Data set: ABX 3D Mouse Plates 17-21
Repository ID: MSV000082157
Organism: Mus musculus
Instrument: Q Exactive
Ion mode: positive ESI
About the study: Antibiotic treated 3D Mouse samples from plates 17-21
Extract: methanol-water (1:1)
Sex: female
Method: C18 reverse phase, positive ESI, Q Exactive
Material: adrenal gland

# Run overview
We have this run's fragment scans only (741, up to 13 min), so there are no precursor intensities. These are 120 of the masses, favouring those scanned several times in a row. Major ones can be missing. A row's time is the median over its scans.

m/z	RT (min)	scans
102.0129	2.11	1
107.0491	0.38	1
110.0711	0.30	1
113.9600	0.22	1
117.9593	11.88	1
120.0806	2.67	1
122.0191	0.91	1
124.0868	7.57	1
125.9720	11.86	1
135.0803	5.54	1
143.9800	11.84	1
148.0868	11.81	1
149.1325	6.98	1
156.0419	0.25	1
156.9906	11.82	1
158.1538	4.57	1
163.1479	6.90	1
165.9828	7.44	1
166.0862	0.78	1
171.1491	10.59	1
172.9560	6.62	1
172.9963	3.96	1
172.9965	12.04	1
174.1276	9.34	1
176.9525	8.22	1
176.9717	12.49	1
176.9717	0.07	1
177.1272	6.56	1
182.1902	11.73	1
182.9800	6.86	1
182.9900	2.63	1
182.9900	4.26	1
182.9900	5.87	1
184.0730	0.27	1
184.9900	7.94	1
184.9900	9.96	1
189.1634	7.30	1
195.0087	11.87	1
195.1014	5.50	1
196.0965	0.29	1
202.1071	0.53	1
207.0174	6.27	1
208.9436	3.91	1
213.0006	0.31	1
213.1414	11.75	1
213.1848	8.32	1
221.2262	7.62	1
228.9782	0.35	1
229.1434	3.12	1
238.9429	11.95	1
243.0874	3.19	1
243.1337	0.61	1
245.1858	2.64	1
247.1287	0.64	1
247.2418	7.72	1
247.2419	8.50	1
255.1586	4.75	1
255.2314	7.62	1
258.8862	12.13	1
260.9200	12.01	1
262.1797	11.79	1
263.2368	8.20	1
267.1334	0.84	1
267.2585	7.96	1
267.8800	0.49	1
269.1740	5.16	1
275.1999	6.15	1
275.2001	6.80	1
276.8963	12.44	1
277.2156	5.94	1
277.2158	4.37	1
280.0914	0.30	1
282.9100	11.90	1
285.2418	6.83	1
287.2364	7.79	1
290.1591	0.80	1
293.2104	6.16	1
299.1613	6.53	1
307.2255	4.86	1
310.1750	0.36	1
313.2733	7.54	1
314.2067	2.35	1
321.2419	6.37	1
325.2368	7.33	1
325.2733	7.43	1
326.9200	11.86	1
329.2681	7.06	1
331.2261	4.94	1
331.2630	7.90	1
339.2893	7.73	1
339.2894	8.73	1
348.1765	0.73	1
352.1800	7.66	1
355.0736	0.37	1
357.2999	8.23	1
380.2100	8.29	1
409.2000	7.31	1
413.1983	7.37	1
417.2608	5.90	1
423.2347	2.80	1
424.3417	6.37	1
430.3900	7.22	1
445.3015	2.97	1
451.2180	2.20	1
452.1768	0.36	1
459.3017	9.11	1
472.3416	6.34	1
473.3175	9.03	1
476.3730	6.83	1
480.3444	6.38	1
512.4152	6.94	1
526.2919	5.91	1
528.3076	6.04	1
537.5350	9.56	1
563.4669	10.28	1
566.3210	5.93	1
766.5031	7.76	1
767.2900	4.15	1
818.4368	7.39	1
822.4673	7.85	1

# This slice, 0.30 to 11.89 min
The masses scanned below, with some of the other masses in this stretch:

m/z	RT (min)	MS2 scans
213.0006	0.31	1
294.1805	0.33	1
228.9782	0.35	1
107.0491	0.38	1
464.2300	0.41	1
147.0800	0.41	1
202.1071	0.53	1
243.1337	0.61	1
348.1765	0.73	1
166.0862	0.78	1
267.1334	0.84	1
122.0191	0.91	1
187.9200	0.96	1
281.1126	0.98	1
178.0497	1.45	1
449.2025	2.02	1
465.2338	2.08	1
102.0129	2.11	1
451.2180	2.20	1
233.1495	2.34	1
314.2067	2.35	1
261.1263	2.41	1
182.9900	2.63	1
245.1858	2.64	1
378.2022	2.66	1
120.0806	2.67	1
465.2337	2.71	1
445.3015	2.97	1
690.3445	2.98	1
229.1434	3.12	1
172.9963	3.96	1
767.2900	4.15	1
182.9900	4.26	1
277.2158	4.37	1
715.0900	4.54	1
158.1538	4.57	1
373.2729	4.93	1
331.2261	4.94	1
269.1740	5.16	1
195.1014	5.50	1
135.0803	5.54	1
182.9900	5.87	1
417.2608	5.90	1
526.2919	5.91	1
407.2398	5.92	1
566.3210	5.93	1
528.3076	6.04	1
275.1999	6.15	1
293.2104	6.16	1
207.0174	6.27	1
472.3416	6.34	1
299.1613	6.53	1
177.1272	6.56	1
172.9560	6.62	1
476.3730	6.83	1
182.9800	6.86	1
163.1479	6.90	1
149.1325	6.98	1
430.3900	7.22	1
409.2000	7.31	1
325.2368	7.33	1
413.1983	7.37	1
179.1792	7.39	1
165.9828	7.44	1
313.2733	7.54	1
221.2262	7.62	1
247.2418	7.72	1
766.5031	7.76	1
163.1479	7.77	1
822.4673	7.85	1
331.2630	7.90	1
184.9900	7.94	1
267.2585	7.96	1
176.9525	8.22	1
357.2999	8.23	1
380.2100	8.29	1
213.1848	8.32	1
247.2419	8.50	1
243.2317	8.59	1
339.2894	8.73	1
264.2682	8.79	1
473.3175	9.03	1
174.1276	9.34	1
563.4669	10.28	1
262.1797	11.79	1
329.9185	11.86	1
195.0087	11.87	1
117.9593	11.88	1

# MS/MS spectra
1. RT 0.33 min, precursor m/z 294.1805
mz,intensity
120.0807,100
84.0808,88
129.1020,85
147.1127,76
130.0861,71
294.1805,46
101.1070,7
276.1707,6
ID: Likely phenylalanyllysine, NCCCCC(NC(=O)C(N)Cc1ccccc1)C(=O)O or a close isomer (C15H23N3O3, [M+H]+). Estimated probability 0.73.
Peak assignments:
- 84.0808 C5H10N+
- 101.1070 C5H13N2+ (C10H11NO3 lost)
- 120.0807 C8H10N+ (C7H14N2O3 lost)
- 129.1020 C6H13N2O+ (C9H11NO2 lost)
- 130.0861 C6H12NO2+ (C9H12N2O lost)
- 147.1127 C6H15N2O2+ (C9H9NO lost)
- 276.1707 C15H22N3O2+ (H2O lost)
- 294.1805 C15H24N3O3+ (precursor)

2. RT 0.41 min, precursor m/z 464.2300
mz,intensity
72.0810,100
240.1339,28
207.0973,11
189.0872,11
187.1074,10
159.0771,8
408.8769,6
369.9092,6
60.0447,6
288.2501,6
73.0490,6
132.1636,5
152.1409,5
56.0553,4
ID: Low-mass fragments fit 72.0810 C4H10N+, 60.0447 C2H6NO+. No confident formula. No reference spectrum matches.

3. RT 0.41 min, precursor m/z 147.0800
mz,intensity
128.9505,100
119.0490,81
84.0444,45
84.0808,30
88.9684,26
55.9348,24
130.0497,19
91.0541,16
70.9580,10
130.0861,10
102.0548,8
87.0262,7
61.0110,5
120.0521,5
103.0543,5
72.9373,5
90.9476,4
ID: Precursor loses C2H4 to 119.0490. Low-mass fragments fit 91.0541 C7H7+, 84.0808 C5H10N+. Possible markers: 91.0541 (benzyl or tropylium), 84.0808 (lysine or pipecolate immonium). No confident formula. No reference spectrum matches.

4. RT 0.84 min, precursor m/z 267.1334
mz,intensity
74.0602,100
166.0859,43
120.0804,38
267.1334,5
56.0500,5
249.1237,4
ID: C13H18N2O4, seen as [M+H]+. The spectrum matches H-Thr-Phe-OH, CC(O)C(N)C(=O)NC(Cc1ccccc1)C(=O)O (MSI level 2).
Peak assignments:
- 56.0500 C3H6N+
- 74.0602 C3H8NO+ (C10H11NO3 lost)
- 120.0804 C8H10N+ phenylalanine immonium
- 166.0859 C9H12NO2+ from *NC(Cc1ccccc1)C(=O)O
- 249.1237 C13H17N2O3+ (H2O lost)
- 267.1334 C13H19N2O4+ (precursor)

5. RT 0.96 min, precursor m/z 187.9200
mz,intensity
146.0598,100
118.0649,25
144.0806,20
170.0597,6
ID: No confident formula. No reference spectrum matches.

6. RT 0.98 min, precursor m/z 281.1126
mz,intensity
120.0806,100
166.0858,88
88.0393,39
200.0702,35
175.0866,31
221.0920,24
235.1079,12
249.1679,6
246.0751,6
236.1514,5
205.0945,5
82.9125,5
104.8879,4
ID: [M+H]+, C13H16N2O5, NC(CC(=O)O)C(O)=NC(Cc1ccccc1)C(=O)O, Asp-Phe [level 2].
Peak assignments:
- 88.0393 C3H6NO2+ (C10H11NO3 lost)
- 120.0806 C8H10N+ phenylalanine immonium
- 166.0858 C9H12NO2+ (C4H5NO3 lost)
- 175.0866 C10H11N2O+ (C3H6O4 lost)
- 200.0702 C12H10NO2+
- 221.0920 C11H13N2O3+ from *C(N)C(O)=NC(Cc1ccccc1)C(=O)O
- 235.1079 C12H15N2O3+ (CH2O2 lost)
- 246.0751 C13H12NO4+ (H2O + NH3 lost)

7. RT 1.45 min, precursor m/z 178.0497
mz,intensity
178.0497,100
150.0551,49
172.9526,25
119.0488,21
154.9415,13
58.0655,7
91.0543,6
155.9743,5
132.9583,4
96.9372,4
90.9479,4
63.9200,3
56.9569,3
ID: Composition C9H8NO3+; not identified further. Estimated probability 0.97.
Peak assignments:
- 91.0543 C7H7+ (C2HNO3 lost)
- 119.0488 C8H7O+ (CHNO2 lost)
- 150.0551 C8H8NO2+ (CO lost)
- 178.0497 C9H8NO3+ (precursor)

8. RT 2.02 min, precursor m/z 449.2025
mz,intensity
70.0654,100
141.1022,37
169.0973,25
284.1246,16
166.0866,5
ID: Ion C21H29N4O7+, likely [M+H]+ of C21H28N4O7; structure open. Estimated probability 1.00.
Peak assignments:
- 70.0654 C4H8N+
- 141.1022 C7H13N2O+
- 166.0866 C9H12NO2+
- 169.0973 C8H13N2O2+
- 284.1246 C12H18N3O5+ (C9H11NO2 lost)
Structure candidates for C21H28N4O7 [M+H]+, most likely first:
- CC(NC(=O)C1CCCN1)C(=O)NC(CC(=O)O)C(=O)NC(Cc1ccccc1)C(=O)O (in silico): 0.15
- CC(N)C(=O)N1CCCC1C(=O)NC(CC(=O)O)C(=O)NC(Cc1ccccc1)C(=O)O (in silico): 0.09
- something else: 0.76

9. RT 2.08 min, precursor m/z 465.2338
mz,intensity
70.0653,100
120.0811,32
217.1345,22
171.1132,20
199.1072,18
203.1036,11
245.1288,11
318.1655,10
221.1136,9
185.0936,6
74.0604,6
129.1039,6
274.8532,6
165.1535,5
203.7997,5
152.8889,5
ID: Ion C22H33N4O7+, likely [M+H]+ of C22H32N4O7; structure open. Estimated probability 0.96.
Peak assignments:
- 70.0653 C4H8N+
- 74.0604 C3H8NO+
- 120.0811 C8H10N+
- 171.1132 C8H15N2O2+
- 199.1072 C9H15N2O3+
- 221.1136 C8H17N2O5+
- 245.1288 C14H17N2O2+
- 318.1655 C13H24N3O6+ (C9H9NO lost)
Structure candidates for C22H32N4O7 [M+H]+, most likely first:
- CC(O)C(NC(=O)C(NC(=O)C1CCCN1C(=O)C(N)Cc1ccccc1)C(C)O)C(=O)O (in silico): 0.21
- something else: 0.79

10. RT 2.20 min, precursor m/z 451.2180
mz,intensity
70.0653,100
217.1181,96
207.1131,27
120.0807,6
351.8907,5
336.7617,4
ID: Ion C21H31N4O7+, likely [M+H]+ of C21H30N4O7; structure open. Estimated probability 0.99.
Peak assignments:
- 70.0653 C4H8N+
- 120.0807 C8H10N+
- 207.1131 C11H15N2O2+
- 217.1181 C9H17N2O4+
Structure candidates for C21H30N4O7 [M+H]+, most likely first:
- CC(O)C(NC(=O)C1CCCN1C(=O)C(Cc1ccccc1)NC(=O)C(N)CO)C(=O)O (in silico): 0.22
- something else: 0.78

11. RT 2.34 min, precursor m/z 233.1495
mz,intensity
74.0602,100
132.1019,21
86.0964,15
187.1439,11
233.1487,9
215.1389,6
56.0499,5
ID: Ion C10H21N2O4+, likely [M+H]+ of C10H20N2O4; structure open. Estimated probability 0.99. Likely class: Carboxylic acids and derivatives.
Peak assignments:
- 56.0499 C3H6N+ (C7H15NO4 lost)
- 74.0602 C3H8NO+ (C7H13NO3 lost)
- 86.0964 C5H12N+ (C5H9NO4 lost)
- 132.1019 C6H14NO2+ (C4H7NO2 lost)
- 187.1439 C9H19N2O2+ (CH2O2 lost)
- 215.1389 C10H19N2O3+ (H2O lost)
- 233.1487 C10H21N2O4+ (precursor)

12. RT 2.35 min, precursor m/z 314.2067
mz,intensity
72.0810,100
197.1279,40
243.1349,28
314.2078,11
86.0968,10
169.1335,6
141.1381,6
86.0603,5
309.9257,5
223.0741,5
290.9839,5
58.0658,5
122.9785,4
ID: Composition C15H28N3O4+; not identified further. Estimated probability 0.99.
Peak assignments:
- 58.0658 C3H8N+
- 72.0810 C4H10N+
- 86.0603 C4H8NO+
- 86.0968 C5H12N+
- 141.1381 C8H17N2+ (C7H11NO4 lost)
- 169.1335 C9H17N2O+ (C6H11NO3 lost)
- 197.1279 C10H17N2O2+ (C5H11NO2 lost)
- 314.2078 C15H28N3O4+ (precursor)

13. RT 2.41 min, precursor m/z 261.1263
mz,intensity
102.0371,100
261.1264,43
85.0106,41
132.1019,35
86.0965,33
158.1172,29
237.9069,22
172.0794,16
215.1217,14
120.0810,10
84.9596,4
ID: Ion C11H21N2O3S+, likely [M+H]+ of C11H20N2O3S; structure open. Estimated probability 0.98. Likely class: Carboxylic acids and derivatives.
Peak assignments:
- 85.0106 C4H5S+ (C7H16N2O3 lost)
- 86.0965 C5H12N+ (C6H9NO3S lost)
- 102.0371 C4H8NS+ (C7H13NO3 lost)
- 120.0810 C8H10N+
- 132.1019 C6H14NO2+ (C5H7NOS lost)
- 158.1172 C8H16NO2+ (C3H5NOS lost)
- 172.0794 C8H14NOS+ (C3H7NO2 lost)
- 215.1217 C10H19N2OS+ (CH2O2 lost)
- 261.1264 C11H21N2O3S+ (precursor)

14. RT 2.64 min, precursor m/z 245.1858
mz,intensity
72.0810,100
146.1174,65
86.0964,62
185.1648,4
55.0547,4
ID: Ion C12H25N2O3+, likely [M+H]+ of C12H24N2O3; structure open. Estimated probability 1.00. Likely class: Carboxylic acids and derivatives.
Peak assignments:
- 55.0547 C4H7+ (C8H18N2O3 lost)
- 72.0810 C4H10N+ (C8H15NO3 lost)
- 86.0964 C5H12N+ (C7H13NO3 lost)
- 146.1174 C7H16NO2+ (C5H9NO lost)
- 185.1648 C10H21N2O+ (C2H4O2 lost)

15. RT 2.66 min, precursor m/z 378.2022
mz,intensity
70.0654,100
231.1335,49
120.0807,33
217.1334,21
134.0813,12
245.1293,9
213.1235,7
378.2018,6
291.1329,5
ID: Ion C19H28N3O5+, likely [M+H]+ of C19H27N3O5; structure open. Estimated probability 0.99.
Peak assignments:
- 70.0654 C4H8N+
- 120.0807 C8H10N+
- 134.0813 C5H12NO3+
- 213.1235 C10H17N2O3+ (C9H11NO2 lost)
- 217.1334 C13H17N2O+ (C6H11NO4 lost)
- 231.1335 C10H19N2O4+ (C9H9NO lost)
- 245.1293 C14H17N2O2+ (C5H11NO3 lost)
- 291.1329 C15H19N2O4+ (C4H9NO lost)
- 378.2018 C19H28N3O5+ (precursor)

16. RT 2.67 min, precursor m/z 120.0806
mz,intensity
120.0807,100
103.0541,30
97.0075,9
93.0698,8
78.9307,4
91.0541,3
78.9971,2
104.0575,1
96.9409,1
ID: Composition C8H10N+; not identified further. Possibly formed in the source. Estimated probability 1.00.
Peak assignments:
- 91.0541 C7H7+ (CH3N lost)
- 93.0698 C7H9+ (HCN lost)
- 103.0541 C8H7+ (NH3 lost)
- 120.0807 C8H10N+ (precursor)

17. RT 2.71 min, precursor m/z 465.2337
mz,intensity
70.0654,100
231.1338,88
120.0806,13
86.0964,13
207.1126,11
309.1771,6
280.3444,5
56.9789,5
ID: Ion C22H33N4O7+, likely [M+H]+ of C22H32N4O7; structure open. Estimated probability 0.99. Likely class: Polypeptides.
Peak assignments:
- 70.0654 C4H8N+
- 86.0964 C5H12N+
- 120.0806 C8H10N+
- 207.1126 C11H15N2O2+
- 231.1338 C10H19N2O4+
- 309.1771 C11H25N4O6+ (C11H8O lost)

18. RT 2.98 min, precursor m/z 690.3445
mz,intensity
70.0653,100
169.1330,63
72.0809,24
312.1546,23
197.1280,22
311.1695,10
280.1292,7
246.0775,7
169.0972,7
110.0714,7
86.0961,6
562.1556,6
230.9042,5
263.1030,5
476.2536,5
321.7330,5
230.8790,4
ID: Ion C32H48N7O10+, likely [M+H]+ of C32H47N7O10; structure open. Estimated probability 0.97. Likely class: Carboxylic acids and derivatives.
Peak assignments:
- 70.0653 C4H8N+
- 72.0809 C4H10N+
- 86.0961 C5H12N+
- 110.0714 C5H8N3+
- 169.0972 C8H13N2O2+
- 169.1330 C9H17N2O+
- 197.1280 C10H17N2O2+
- 246.0775 C14H8N5+
- 280.1292 C13H18N3O4+
- 311.1695 C13H27O8+
- 312.1546 C14H22N3O5+
- 476.2536 C28H34N3O4+
Structure candidates for C32H47N7O10 [M+H]+, most likely first:
- CC(C)C(N)C(=O)NC(CC(=O)O)C(=O)N1CCCC1C(=O)NC(C(=O)NC(CC(N)=O)C(=O)NC(Cc1ccccc1)C(=O)O)C(C)C (in silico): 0.21
- something else: 0.79

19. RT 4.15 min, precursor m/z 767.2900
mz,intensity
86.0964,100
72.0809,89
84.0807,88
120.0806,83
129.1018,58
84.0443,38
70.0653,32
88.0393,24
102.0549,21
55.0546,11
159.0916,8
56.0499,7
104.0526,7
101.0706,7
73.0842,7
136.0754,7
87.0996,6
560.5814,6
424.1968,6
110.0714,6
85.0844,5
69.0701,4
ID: Low-mass fragments fit 159.0916 C10H11N2+, 136.0754 C8H10NO+, 129.1018 C6H13N2O+, 120.0806 C8H10N+, 110.0714 C5H8N3+, 102.0549 C4H8NO2+, 101.0706 C4H9N2O+, 88.0393 C3H6NO2+, 86.0964 C5H12N+, 84.0807 C5H10N+, 84.0443 C4H6NO+, 72.0809 C4H10N+, 70.0653 C4H8N+, 56.0499 C3H6N+, 55.0546 C4H7+. Possible markers: 120.0806 (phenylalanine immonium), 86.0964 (leucine or isoleucine immonium), 84.0807 (lysine or pipecolate immonium). No confident formula. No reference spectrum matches.

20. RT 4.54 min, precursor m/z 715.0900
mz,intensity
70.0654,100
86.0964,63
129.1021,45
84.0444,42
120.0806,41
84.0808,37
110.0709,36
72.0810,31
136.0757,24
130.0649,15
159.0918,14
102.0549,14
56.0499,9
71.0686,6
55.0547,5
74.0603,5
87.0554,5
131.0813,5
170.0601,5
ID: Low-mass fragments fit 159.0918 C10H11N2+, 136.0757 C8H10NO+, 130.0649 C9H8N+, 129.1021 C6H13N2O+, 120.0806 C8H10N+, 110.0709 C5H8N3+, 102.0549 C4H8NO2+, 86.0964 C5H12N+, 84.0808 C5H10N+, 84.0444 C4H6NO+, 74.0603 C3H8NO+, 72.0810 C4H10N+, 70.0654 C4H8N+, 56.0499 C3H6N+, 55.0547 C4H7+. Possible markers: 136.0757 (tyrosine immonium), 130.0649 (indole methylene), 120.0806 (phenylalanine immonium). No confident formula. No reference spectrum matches.

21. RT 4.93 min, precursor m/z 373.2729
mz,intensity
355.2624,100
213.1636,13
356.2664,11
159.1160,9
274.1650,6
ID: Composition C24H37O3+; not identified further. Estimated probability 1.00. Likely class: Steroids and steroid derivatives.
Peak assignments:
- 159.1160 C12H15+
- 213.1636 C16H21+ (C8H16O3 lost)
- 355.2624 C24H35O2+ (H2O lost)

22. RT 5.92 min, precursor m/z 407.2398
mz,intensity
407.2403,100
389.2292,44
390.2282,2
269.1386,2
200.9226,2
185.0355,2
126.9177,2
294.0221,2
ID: Ion C21H36NaO6+, likely [M+Na]+ of C21H36O6; structure open. Estimated probability 0.97.
Peak assignments:
- 269.1386 C14H21O5+ (C7H15NaO lost)
- 389.2292 C21H34NaO5+ (H2O lost)
- 407.2403 C21H36NaO6+ (precursor)

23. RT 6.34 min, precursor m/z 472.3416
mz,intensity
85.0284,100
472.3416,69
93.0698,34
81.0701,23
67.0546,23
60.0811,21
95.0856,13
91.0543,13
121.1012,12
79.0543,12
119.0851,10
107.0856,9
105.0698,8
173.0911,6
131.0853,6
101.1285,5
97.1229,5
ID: Composition C29H46NO4+; not identified further. Estimated probability 1.00. Likely class: Fatty Acyls.
Peak assignments:
- 60.0811 C3H10N+
- 67.0546 C5H7+
- 79.0543 C6H7+
- 81.0701 C6H9+
- 85.0284 C4H5O2+
- 91.0543 C7H7+
- 93.0698 C7H9+
- 95.0856 C7H11+
- 105.0698 C8H9+
- 107.0856 C8H11+
- 119.0851 C9H11+
- 121.1012 C9H13+
- 131.0853 C10H11+
- 472.3416 C29H46NO4+ (precursor)

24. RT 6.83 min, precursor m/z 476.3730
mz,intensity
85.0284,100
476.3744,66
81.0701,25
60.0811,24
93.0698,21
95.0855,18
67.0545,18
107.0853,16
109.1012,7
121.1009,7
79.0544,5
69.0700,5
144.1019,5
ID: Composition C29H50NO4+; not identified further. Estimated probability 1.00. Likely class: Fatty Acyls.
Peak assignments:
- 60.0811 C3H10N+
- 67.0545 C5H7+
- 69.0700 C5H9+
- 79.0544 C6H7+
- 81.0701 C6H9+
- 85.0284 C4H5O2+
- 93.0698 C7H9+
- 95.0855 C7H11+
- 107.0853 C8H11+
- 109.1012 C8H13+
- 121.1009 C9H13+
- 144.1019 C7H14NO2+
- 476.3744 C29H50NO4+ (precursor)

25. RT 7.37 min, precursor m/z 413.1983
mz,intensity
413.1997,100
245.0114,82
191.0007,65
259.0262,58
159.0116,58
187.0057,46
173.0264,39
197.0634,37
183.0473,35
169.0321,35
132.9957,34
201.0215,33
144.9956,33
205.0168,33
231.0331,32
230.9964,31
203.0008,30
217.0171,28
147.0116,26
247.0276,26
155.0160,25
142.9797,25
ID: Tentative formulas, best first: C21H33O6S+ 0.20. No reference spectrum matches.

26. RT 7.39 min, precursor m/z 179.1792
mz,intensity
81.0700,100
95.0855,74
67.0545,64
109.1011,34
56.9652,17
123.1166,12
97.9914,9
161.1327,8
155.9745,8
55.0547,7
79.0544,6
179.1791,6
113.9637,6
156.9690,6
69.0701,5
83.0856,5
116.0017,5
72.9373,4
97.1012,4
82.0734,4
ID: Composition C13H23+; not identified further. Estimated probability 1.00.
Peak assignments:
- 55.0547 C4H7+ (C9H16 lost)
- 67.0545 C5H7+ (C8H16 lost)
- 69.0701 C5H9+ (C8H14 lost)
- 79.0544 C6H7+ (C7H16 lost)
- 81.0700 C6H9+ (C7H14 lost)
- 83.0856 C6H11+ (C7H12 lost)
- 95.0855 C7H11+ (C6H12 lost)
- 97.1012 C7H13+ (C6H10 lost)
- 109.1011 C8H13+ (C5H10 lost)
- 123.1166 C9H15+ (C4H8 lost)
- 179.1791 C13H23+ (precursor)

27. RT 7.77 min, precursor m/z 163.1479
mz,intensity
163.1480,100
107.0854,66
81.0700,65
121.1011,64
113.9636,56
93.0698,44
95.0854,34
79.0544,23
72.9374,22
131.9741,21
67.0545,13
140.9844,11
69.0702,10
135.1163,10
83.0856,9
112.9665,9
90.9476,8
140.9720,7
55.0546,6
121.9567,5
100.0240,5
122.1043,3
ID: Composition C12H19+; not identified further. Estimated probability 0.99.
Peak assignments:
- 55.0546 C4H7+ (C8H12 lost)
- 67.0545 C5H7+ (C7H12 lost)
- 69.0702 C5H9+ (C7H10 lost)
- 79.0544 C6H7+ (C6H12 lost)
- 81.0700 C6H9+ (C6H10 lost)
- 83.0856 C6H11+ (C6H8 lost)
- 93.0698 C7H9+ (C5H10 lost)
- 95.0854 C7H11+ (C5H8 lost)
- 107.0854 C8H11+ (C4H8 lost)
- 121.1011 C9H13+ (C3H6 lost)
- 135.1163 C10H15+ (C2H4 lost)
- 163.1480 C12H19+ (precursor)

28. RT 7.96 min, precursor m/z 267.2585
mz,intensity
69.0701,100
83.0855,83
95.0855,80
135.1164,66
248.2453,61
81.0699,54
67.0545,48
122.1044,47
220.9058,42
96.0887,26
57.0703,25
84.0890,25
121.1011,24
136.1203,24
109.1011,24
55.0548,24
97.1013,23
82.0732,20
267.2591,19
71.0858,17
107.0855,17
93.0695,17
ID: Low-mass fragments fit 67.0545 C5H7+, 57.0703 C4H9+, 55.0548 C4H7+. No confident formula. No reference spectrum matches.

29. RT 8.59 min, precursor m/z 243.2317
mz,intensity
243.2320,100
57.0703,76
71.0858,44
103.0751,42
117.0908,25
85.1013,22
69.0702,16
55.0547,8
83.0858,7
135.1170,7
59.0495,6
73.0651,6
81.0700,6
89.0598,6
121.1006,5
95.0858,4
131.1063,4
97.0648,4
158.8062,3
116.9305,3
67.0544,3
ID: Ion C15H31O2+, likely [M+H]+ of C15H30O2; structure open. Estimated probability 0.99.
Peak assignments:
- 55.0547 C4H7+ (C11H24O2 lost)
- 57.0703 C4H9+ (C11H22O2 lost)
- 59.0495 C3H7O+ (C12H24O lost)
- 67.0544 C5H7+
- 69.0702 C5H9+ (C10H22O2 lost)
- 71.0858 C5H11+ (C10H20O2 lost)
- 73.0651 C4H9O+ (C11H22O lost)
- 81.0700 C6H9+
- 83.0858 C6H11+ (C9H20O2 lost)
- 85.1013 C6H13+ (C9H18O2 lost)
- 95.0858 C7H11+
- 97.0648 C6H9O+
- 103.0751 C5H11O2+ (C10H20 lost)
- 117.0908 C6H13O2+ (C9H18 lost)
- 121.1006 C9H13+
- 131.1063 C7H15O2+ (C8H16 lost)
- 243.2320 C15H31O2+ (precursor)
Structure candidates for C15H30O2 [M+H]+, most likely first:
- Methyl tetradecanoate, CCCCCCCCCCCCCC(=O)OC: 0.10
- something else: 0.90

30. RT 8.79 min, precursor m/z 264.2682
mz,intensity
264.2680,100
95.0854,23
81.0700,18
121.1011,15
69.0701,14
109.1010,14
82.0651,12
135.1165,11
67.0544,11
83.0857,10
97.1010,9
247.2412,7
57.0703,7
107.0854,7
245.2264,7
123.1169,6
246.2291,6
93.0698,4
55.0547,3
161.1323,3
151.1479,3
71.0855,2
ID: Composition C18H34N+; not identified further. Estimated probability 1.00.
Peak assignments:
- 55.0547 C4H7+
- 57.0703 C4H9+
- 67.0544 C5H7+ (C13H27N lost)
- 69.0701 C5H9+ (C13H25N lost)
- 71.0855 C5H11+ (C13H23N lost)
- 81.0700 C6H9+ (C12H25N lost)
- 82.0651 C5H8N+ (C13H26 lost)
- 83.0857 C6H11+ (C12H23N lost)
- 93.0698 C7H9+ (C11H25N lost)
- 95.0854 C7H11+ (C11H23N lost)
- 97.1010 C7H13+ (C11H21N lost)
- 107.0854 C8H11+ (C10H23N lost)
- 109.1010 C8H13+ (C10H21N lost)
- 121.1011 C9H13+ (C9H21N lost)
- 123.1169 C9H15+ (C9H19N lost)
- 135.1165 C10H15+ (C8H19N lost)
- 151.1479 C11H19+ (C7H15N lost)
- 247.2412 C18H31+ (NH3 lost)
- 264.2680 C18H34N+ (precursor)

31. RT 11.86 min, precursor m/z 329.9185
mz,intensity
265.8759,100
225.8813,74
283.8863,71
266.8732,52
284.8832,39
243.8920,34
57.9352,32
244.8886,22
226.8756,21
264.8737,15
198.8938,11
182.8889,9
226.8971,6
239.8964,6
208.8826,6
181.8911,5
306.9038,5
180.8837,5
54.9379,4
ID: Reads as inorganic or metal-containing ion. Estimated probability 0.80.

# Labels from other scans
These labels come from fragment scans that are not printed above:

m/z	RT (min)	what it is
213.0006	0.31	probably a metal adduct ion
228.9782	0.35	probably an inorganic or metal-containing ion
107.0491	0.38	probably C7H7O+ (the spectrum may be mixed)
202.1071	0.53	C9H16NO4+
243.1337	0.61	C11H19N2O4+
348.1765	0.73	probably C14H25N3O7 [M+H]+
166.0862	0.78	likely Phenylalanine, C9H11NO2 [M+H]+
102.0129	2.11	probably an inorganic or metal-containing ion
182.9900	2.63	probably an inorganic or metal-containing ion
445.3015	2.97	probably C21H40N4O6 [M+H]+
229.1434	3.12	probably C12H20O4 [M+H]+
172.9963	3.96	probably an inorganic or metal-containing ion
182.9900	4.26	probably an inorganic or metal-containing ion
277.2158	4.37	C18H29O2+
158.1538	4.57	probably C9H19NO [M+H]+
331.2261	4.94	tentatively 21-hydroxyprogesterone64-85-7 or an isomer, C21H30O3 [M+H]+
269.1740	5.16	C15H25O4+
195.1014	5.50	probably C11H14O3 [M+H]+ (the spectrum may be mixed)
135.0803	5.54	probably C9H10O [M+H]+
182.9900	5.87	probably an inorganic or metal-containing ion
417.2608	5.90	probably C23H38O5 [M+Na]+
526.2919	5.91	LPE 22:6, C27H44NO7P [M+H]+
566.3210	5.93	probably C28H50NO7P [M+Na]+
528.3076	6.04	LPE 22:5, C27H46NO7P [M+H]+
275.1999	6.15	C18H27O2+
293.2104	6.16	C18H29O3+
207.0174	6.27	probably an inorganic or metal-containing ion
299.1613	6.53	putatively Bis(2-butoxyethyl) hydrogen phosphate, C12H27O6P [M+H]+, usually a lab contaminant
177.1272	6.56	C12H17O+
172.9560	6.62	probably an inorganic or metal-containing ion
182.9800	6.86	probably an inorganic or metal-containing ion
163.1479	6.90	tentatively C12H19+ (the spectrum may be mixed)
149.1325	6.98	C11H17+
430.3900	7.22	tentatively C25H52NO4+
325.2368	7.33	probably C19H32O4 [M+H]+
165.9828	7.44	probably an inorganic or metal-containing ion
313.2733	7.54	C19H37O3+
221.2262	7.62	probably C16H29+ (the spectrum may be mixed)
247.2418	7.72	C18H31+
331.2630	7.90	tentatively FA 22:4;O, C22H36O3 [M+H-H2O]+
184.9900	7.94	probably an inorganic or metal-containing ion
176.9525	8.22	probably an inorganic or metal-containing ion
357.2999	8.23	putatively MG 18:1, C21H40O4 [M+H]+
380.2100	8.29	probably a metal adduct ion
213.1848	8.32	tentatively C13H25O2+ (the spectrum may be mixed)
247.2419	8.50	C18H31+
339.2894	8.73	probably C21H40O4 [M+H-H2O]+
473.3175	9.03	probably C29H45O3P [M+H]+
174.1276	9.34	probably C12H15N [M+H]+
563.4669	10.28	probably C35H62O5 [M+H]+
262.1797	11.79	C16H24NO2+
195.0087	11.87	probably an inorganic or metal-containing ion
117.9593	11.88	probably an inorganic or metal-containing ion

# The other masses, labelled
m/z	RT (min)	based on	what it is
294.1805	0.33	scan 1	likely phenylalanyllysine or an isomer, C15H23N3O3 [M+H]+
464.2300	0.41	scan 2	unknown
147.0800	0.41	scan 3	unknown
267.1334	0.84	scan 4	putatively H-Thr-Phe-OH, C13H18N2O4 [M+H]+
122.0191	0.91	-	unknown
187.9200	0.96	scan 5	unknown
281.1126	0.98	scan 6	putatively Asp-Phe, C13H16N2O5 [M+H]+
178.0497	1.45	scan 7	C9H8NO3+
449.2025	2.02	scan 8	probably C21H28N4O7 [M+H]+
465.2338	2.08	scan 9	probably C22H32N4O7 [M+H]+
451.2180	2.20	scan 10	probably C21H30N4O7 [M+H]+
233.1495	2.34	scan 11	probably C10H20N2O4 [M+H]+
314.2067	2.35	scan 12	C15H28N3O4+
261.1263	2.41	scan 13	probably C11H20N2O3S [M+H]+
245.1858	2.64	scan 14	probably C12H24N2O3 [M+H]+
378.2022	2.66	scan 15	probably C19H27N3O5 [M+H]+
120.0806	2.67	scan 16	C8H10N+
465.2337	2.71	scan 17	probably C22H32N4O7 [M+H]+
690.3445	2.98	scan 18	probably C32H47N7O10 [M+H]+
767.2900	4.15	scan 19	unknown
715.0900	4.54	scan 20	unknown
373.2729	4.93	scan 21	C24H37O3+
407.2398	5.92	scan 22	probably C21H36O6 [M+Na]+
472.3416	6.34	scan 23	C29H46NO4+
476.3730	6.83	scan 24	C29H50NO4+
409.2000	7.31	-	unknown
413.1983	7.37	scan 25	unknown
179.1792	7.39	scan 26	C13H23+
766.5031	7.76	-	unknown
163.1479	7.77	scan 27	C12H19+
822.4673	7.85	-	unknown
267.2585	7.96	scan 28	unknown
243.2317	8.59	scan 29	probably C15H30O2 [M+H]+
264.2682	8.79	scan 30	C18H34N+
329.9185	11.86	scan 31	probably an inorganic or metal-containing ion